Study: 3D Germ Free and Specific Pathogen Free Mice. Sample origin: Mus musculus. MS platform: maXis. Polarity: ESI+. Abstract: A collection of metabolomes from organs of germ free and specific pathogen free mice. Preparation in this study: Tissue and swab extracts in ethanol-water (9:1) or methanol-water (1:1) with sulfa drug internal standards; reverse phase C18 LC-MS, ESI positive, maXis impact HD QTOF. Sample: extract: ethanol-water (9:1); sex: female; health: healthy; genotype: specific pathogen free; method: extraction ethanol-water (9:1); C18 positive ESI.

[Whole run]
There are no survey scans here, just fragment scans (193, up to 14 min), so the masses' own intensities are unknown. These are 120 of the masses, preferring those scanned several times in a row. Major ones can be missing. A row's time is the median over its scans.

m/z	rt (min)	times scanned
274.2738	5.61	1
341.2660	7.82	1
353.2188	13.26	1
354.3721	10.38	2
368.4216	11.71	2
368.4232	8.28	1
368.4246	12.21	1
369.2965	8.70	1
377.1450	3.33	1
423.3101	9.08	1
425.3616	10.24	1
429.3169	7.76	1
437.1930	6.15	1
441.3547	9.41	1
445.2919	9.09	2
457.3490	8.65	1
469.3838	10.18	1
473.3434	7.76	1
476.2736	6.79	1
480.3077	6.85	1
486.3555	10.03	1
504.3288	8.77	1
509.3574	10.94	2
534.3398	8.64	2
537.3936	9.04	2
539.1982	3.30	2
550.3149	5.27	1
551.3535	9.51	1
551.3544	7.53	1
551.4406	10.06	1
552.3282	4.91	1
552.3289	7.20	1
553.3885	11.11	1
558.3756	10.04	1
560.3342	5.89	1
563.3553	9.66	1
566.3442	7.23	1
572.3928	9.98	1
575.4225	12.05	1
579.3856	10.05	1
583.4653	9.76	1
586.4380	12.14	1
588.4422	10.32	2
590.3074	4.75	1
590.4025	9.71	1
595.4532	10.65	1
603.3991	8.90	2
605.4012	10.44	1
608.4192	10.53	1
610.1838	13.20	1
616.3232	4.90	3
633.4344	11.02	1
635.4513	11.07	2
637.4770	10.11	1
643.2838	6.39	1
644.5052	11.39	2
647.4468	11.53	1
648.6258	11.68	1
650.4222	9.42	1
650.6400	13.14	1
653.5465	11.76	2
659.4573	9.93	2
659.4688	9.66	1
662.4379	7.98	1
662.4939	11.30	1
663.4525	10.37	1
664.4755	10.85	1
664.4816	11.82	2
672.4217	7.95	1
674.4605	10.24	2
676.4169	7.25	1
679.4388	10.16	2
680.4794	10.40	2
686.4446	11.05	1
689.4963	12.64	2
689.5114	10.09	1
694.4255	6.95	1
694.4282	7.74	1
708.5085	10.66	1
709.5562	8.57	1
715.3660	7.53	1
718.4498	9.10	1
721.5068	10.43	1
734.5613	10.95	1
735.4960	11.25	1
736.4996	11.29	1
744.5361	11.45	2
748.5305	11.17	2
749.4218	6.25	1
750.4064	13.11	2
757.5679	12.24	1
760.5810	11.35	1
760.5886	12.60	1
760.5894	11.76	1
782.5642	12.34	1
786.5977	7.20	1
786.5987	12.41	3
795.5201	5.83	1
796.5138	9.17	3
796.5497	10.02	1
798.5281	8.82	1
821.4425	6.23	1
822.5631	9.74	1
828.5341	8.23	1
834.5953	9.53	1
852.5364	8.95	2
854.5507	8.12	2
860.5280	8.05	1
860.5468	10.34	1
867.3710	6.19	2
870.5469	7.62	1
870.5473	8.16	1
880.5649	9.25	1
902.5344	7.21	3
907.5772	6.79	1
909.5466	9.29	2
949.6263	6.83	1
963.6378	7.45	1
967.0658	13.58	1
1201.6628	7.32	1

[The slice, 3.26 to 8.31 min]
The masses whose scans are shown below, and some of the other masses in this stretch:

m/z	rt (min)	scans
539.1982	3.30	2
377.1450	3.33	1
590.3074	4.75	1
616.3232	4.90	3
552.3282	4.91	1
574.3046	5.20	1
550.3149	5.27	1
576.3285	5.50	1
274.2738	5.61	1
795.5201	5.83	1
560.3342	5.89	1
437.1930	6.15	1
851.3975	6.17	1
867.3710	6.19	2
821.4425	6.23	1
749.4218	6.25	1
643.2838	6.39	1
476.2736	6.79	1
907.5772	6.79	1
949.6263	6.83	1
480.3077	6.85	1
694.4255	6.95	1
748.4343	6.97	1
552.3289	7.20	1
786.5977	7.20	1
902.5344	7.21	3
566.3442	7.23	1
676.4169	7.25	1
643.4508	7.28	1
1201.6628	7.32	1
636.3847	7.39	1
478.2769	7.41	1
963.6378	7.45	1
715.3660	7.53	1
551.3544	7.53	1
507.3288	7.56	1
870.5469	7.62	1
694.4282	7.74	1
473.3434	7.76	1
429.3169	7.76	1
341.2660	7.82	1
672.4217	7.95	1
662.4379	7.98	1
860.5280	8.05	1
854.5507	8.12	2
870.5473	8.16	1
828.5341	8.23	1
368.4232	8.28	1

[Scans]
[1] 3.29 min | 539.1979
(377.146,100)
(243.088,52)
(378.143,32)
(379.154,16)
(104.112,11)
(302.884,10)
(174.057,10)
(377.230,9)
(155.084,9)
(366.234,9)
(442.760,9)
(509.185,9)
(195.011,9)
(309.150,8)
Tentative composition C23H31N4O11+. (p = 0.57).
Peak formulas, by exact mass: 243.088 = C12H11N4O2+; 309.150 = C20H21O3+; 377.146 = C17H21N4O6+; 378.143 = C21H20N3O4+; 379.154 = C21H21N3O4+•; 509.185 = C22H29N4O10+
Chance of each structure for C23H30N4O11 [M+H]+: Cc1cc2nc3c(=O)[nH]c(=O)nc-3n(CC(O)C(O)C(O)COC3OC(CO)C(O)C(O)C3O)c2cc1C (13%); Cc1cc2nc3c(=O)[nH]c(=O)nc-3n(CCC(O)C(O)C(O)OC3OC(CO)C(O)C(O)C3O)c2cc1C (9%); something else (78%)

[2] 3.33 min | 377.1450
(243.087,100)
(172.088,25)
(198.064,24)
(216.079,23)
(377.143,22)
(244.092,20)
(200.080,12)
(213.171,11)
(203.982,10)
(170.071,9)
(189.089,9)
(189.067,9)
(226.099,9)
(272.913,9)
[M+H]+ of C17H20N4O6; best candidate, uncertain: Riboflavin, Cc1cc2nc3c(=O)[nH]c(=O)nc-3n(CC(O)C(O)C(O)CO)c2cc1C. (p = 0.56). Class: Pteridines and derivatives.
Peak formulas, by exact mass: 170.071 = C10H8N3+; 172.088 = C12H12O+•; 198.064 = C8H10N2O4+•; 200.080 = C8H12N2O4+•; 216.079 = C13H12O3+•; 377.143 = C17H21N4O6+ precursor
Chance of each structure for C17H20N4O6 [M+H]+: Riboflavin, Cc1cc2nc3c(=O)[nH]c(=O)nc-3n(CC(O)C(O)C(O)CO)c2cc1C (56%); Cc1ccc2c(nc3c(=O)[nH]c(=O)nc-3n2CC(O)C(O)C(O)CO)c1C (9%); Cc1cc2nc3c(=O)n(O)c(=O)nc-3n(CC(O)C(O)CCO)c2cc1C (in silico) (3%); something else (32%)

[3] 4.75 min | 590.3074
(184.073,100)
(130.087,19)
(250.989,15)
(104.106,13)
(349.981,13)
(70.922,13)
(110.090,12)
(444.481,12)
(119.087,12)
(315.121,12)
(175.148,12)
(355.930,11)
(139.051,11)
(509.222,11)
Tentative composition C28H49NO10P+. (p = 0.66).
Peak formulas, by exact mass: 130.087 = C6H12NO2+; 139.051 = C4H12O3P+; 175.148 = C13H19+
Chance of each structure for C28H50NO11P [M+H-H2O]+: 2-(prostaglandin G2)-glycero-3-phosphocholine, CCCCCC(C=CC1C2CC(OO2)C1CC=CCCCC(=O)OC(CO)COP(=O)([O-])OCC[N+](C)(C)C)OO (19%); something else (81%)

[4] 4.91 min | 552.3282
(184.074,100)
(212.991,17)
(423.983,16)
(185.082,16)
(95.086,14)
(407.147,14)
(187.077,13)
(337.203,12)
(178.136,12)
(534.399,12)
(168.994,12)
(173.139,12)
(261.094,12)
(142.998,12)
Tentative composition C26H51NO9P+. (p = 0.77).
Peak formulas, by exact mass: 95.086 = C7H11+; 142.998 = C5H3O5+; 185.082 = C9H13O4+

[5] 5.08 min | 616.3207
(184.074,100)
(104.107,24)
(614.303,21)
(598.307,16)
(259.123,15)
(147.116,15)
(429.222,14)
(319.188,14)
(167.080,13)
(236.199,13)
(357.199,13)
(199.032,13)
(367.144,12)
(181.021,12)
Tentative composition C30H51NO10P+. This scan alone may not settle the call.

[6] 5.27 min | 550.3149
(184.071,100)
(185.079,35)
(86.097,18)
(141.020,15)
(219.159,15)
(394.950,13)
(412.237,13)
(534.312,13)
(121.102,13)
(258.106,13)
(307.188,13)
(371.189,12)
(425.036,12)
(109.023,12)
Tentative composition C26H49NO9P+. This scan alone may not settle the call.

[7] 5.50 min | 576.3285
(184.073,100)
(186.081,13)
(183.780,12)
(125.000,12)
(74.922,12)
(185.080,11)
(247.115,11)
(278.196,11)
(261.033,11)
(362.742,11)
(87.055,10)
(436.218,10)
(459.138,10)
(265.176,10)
Tentative composition C28H51NO9P+. (p = 0.81).
Peak formulas, by exact mass: 125.000 = C2H6O4P+; 278.196 = C13H28NO5+

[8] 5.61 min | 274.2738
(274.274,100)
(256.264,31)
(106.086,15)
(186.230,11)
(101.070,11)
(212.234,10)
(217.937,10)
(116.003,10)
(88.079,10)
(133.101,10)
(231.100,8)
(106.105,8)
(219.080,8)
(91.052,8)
Composition C16H36NO2+; not identified further.

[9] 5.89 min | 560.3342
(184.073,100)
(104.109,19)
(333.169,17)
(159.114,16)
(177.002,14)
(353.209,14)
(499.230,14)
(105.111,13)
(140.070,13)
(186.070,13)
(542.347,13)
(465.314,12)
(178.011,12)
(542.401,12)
Tentative composition C28H51NO8P+.

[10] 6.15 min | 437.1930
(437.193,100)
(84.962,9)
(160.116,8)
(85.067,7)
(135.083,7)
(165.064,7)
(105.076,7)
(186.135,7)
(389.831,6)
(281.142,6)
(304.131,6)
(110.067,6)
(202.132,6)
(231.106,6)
Tentative composition C24H30NaO6+. This scan alone may not settle the call.

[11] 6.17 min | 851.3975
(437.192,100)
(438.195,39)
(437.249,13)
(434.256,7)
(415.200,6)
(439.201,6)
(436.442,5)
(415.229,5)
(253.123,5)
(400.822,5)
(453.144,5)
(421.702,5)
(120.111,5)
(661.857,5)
Tentative composition C48H60NaO12+. This scan alone may not settle the call. (p = 0.71).
Peak formulas, by exact mass: 253.123 = C17H17O2+; 439.201 = C31H28NaO+; 453.144 = C30H22NaO3+

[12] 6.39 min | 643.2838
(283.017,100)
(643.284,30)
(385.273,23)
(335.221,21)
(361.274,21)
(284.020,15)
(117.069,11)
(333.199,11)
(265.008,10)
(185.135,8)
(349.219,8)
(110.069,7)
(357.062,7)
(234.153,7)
Probably LPI 20:4, C29H49O12P, as [M+Na]+. (p = 0.74).
Peak formulas, by exact mass: 265.008 = C6H11NaO8P+; 283.017 = C6H13NaO9P+; 361.274 = C23H37O3+; 643.284 = C29H49NaO12P+ precursor

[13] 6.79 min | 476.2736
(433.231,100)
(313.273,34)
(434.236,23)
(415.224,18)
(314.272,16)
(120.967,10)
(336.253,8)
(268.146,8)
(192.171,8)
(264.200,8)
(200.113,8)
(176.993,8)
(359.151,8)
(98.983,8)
Probably LPE 16:0, C21H44NO7P, as [M+Na]+. (p = 0.74).
Peak formulas, by exact mass: 176.993 = C3H7NaO5P+; 192.171 = C11H23NNa+; 313.273 = C19H37O3+; 415.224 = C19H37NaO6P+; 433.231 = C19H39NaO7P+

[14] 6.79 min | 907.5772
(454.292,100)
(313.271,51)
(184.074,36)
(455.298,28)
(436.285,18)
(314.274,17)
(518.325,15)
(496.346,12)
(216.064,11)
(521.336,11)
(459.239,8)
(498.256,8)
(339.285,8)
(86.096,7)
Elutes with scan 13, and the two masses fit one molecule, C21H44NO7P, as [M+Na]+ there and [2M+H]+ here. The ion is then C42H89N2O14P2+.
Peak formulas, by exact mass: 86.096 = C5H12N+; 436.285 = C28H38NO3+; 454.292 = C21H45NO7P+

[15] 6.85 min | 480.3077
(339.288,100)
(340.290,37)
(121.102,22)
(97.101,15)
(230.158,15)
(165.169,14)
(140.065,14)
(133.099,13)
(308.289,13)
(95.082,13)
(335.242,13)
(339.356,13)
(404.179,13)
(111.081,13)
Composition C23H47NO7P+; not identified further. (p = 0.97). Class: Glycerophospholipids.
Peak formulas, by exact mass: 97.101 = C7H13+; 111.081 = C7H11O+; 121.102 = C9H13+; 339.288 = C21H39O3+

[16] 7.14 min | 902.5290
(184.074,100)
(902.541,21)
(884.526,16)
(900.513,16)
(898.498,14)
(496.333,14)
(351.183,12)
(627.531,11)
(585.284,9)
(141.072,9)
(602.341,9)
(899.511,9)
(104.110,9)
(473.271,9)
Tentatively the lipid PC 40:7;O2 (C48H82NO10P, [M+K]+). (p = 0.57).
Peak formulas, by exact mass: 627.531 = C41H71O4+; 884.526 = C48H80KNO9P+; 902.541 = C48H82KNO10P+ precursor

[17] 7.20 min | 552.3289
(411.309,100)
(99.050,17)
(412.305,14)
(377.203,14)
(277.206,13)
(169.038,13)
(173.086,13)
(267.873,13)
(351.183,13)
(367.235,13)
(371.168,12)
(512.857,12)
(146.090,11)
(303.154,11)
Tentative composition C26H51NO9P+. This scan alone may not settle the call.

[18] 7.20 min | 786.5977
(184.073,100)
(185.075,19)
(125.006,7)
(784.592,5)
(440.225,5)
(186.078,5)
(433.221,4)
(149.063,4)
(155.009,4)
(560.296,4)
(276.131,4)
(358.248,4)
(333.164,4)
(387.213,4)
[M+H]+ of PC 36:2, C44H84NO8P (rule-based lipid annotation).

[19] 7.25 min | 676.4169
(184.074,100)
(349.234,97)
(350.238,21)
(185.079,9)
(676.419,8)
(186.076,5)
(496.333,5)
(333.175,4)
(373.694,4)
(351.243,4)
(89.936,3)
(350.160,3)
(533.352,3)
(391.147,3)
Tentative composition C34H63NO10P+. This scan alone may not settle the call.

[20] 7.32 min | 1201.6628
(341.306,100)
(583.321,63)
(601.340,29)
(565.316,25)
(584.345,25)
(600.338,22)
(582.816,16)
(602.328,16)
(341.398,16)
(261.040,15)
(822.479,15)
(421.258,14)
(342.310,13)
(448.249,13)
Tentative composition C54H107O24P2+. This scan alone may not settle the call. Much of the strong signal is not assigned to this ion.

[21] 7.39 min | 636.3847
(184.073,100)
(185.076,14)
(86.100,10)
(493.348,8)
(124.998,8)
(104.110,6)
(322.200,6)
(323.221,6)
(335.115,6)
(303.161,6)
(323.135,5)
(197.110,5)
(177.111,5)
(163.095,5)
Tentative composition C31H59NO10P+.
Peak formulas, by exact mass: 177.111 = C8H17O4+; 322.200 = C18H28NO4+; 323.221 = C19H31O4+

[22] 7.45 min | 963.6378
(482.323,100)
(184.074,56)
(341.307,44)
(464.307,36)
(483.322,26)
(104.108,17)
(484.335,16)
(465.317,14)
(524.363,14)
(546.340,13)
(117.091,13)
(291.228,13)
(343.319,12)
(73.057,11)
Tentative composition C46H97N2O14P2+. This scan alone may not settle the call. (p = 0.69).
Peak formulas, by exact mass: 117.091 = C6H13O2+; 291.228 = C14H31N2O4+; 343.319 = C21H43O3+; 482.323 = C23H49NO7P+; 546.340 = C24H53NO10P+

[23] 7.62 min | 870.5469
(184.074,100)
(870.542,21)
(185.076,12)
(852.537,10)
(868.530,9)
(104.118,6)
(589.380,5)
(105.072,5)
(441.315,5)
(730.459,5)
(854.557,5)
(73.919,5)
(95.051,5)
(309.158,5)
Ion C46H81NO12P+, likely [M+H]+ of C46H80NO12P; structure open. (p = 0.80). Class: Glycerophospholipids.
Peak formulas, by exact mass: 852.537 = C46H79NO11P+; 870.542 = C46H81NO12P+ precursor

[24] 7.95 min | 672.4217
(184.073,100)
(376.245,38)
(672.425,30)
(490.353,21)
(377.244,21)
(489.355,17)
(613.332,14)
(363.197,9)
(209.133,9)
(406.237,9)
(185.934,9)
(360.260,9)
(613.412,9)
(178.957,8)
Tentative composition C33H64NNaO9P+. This scan alone may not settle the call. (p = 0.81).
Peak formulas, by exact mass: 209.133 = C16H17+; 376.245 = C20H35NNaO4+; 406.237 = C19H37NO6P+; 672.425 = C33H64NNaO9P+ precursor

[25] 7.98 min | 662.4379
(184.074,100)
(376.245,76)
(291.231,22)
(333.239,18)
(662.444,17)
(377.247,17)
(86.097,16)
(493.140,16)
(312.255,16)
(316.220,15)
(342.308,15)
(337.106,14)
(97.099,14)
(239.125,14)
Tentatively the lipid PS 28:0 (C34H66NO10P, [M+H-H2O]+). (p = 0.63).
Peak formulas, by exact mass: 86.097 = C5H12N+; 291.231 = C19H31O2+; 662.444 = C34H65NO9P+ precursor

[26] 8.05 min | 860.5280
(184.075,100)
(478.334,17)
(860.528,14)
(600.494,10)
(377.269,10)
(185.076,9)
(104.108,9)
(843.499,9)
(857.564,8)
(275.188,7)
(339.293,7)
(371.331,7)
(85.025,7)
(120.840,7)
[M+H]+ of C44H78NO13P; a weak lead is CCCCCCCCCCCCCCCCCC(=O)OCC(COP(=O)(O)OCC(N)C(=O)O)OC(=O)CCCC=CCC1C2CC(OO2)C1C=CC(O)CCCCC or something close to it. (p = 0.57).
Peak formulas, by exact mass: 104.108 = C5H14NO+; 371.331 = C26H43O+; 377.269 = C23H37O4+; 843.499 = C44H76O13P+; 860.528 = C44H79NO13P+ precursor

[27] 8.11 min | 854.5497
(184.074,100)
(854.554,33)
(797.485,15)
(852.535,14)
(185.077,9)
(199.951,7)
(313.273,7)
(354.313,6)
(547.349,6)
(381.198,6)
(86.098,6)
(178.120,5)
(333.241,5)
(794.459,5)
Tentative composition C46H81NO11P+. This scan alone may not settle the call. (p = 0.85).
Peak formulas, by exact mass: 313.273 = C19H37O3+; 333.241 = C21H33O3+; 797.485 = C42H72NO11P+•; 854.554 = C46H81NO11P+ precursor

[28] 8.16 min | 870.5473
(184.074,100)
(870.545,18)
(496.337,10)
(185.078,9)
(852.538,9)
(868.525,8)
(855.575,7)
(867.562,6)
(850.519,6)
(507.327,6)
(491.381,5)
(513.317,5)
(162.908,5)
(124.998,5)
Ion C46H81NO12P+, likely [M+H]+ of C46H80NO12P; structure open. (p = 0.80). Class: Glycerophospholipids.
Peak formulas, by exact mass: 496.337 = C24H51NO7P+; 513.317 = C24H50O9P+; 852.538 = C46H79NO11P+; 870.545 = C46H81NO12P+ precursor

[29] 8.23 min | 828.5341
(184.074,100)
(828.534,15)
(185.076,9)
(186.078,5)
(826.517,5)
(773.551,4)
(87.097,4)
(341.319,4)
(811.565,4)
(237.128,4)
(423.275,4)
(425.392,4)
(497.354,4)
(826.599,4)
Tentative composition C44H79NO11P+. This scan alone may not settle the call. (p = 0.85).
Peak formulas, by exact mass: 341.319 = C25H41+; 828.534 = C44H79NO11P+ precursor
Chance of each structure for C44H78NO11P [M+H]+: CCCCCC=CCC1C(=CC2OC2CCCC(=O)OC(COC(=O)CCCCCCCCCCCCCCC)COP(=O)([O-])OCC[N+](C)(C)C)C(=O)CC1O (27%); something else (73%)

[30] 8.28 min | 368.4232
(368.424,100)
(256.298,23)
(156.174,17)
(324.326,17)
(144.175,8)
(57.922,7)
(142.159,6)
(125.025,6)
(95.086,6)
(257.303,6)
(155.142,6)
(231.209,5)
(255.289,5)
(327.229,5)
Tentative composition C25H54N+.

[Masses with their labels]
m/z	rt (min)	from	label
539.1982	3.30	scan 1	tentatively C23H31N4O11+
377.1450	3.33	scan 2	tentatively Riboflavin, C17H20N4O6 [M+H]+
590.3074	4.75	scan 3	tentatively C28H49NO10P+
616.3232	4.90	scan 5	tentatively C30H51NO10P+
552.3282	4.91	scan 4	tentatively C26H51NO9P+
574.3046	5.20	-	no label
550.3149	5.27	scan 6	tentatively C26H49NO9P+
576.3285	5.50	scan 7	tentatively C28H51NO9P+
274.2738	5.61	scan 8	probably C16H36NO2+
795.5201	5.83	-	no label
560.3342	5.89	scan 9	tentatively C28H51NO8P+
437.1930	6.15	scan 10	tentatively C24H30NaO6+
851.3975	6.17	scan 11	tentatively C48H60NaO12+
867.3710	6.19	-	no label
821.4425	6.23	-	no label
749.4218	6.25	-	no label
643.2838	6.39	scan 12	likely LPI 20:4, C29H49O12P [M+Na]+
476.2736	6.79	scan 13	likely LPE 16:0, C21H44NO7P [M+Na]+
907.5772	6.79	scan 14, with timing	probably [2M+H]+ of the molecule that gives 476.2736 (likely LPE 16:0)
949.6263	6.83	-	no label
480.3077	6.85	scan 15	C23H47NO7P+
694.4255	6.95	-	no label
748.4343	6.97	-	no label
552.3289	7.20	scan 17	tentatively C26H51NO9P+
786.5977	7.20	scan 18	PC 36:2, C44H84NO8P [M+H]+
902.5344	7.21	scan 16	tentatively PC 40:7;O2, C48H82NO10P [M+K]+
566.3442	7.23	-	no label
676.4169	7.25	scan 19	tentatively C34H63NO10P+
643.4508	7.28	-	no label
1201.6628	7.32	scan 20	tentatively C54H107O24P2+ (the spectrum may be mixed)
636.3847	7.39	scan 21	tentatively C31H59NO10P+
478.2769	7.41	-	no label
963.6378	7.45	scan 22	tentatively C46H97N2O14P2+
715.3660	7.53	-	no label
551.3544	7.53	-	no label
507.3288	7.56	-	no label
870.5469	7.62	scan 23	probably C46H80NO12P [M+H]+
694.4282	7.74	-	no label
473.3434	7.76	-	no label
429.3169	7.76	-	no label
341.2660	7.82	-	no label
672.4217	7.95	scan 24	tentatively C33H64NNaO9P+
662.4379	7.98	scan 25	tentatively PS 28:0, C34H66NO10P [M+H-H2O]+
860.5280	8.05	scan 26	tentatively CCCCCCCCCCCCCCCCCC(=O)OCC(COP(=O)(O)OCC(N)C(=O)O)OC(=O)CCCC=CCC1C2CC(OO2)C1C=CC(O)CCCCC or an isomer, C44H78NO13P [M+H]+
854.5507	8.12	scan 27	tentatively C46H81NO11P+
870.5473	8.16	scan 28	probably C46H80NO12P [M+H]+
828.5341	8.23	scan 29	tentatively C44H79NO11P+
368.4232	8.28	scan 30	tentatively C25H54N+

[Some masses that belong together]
- At 6.79 min, 2 masses probably come from one molecule, likely LPE 16:0 (C21H44NO7P): 476.2736 [M+Na]+ and 907.5772 [2M+H]+.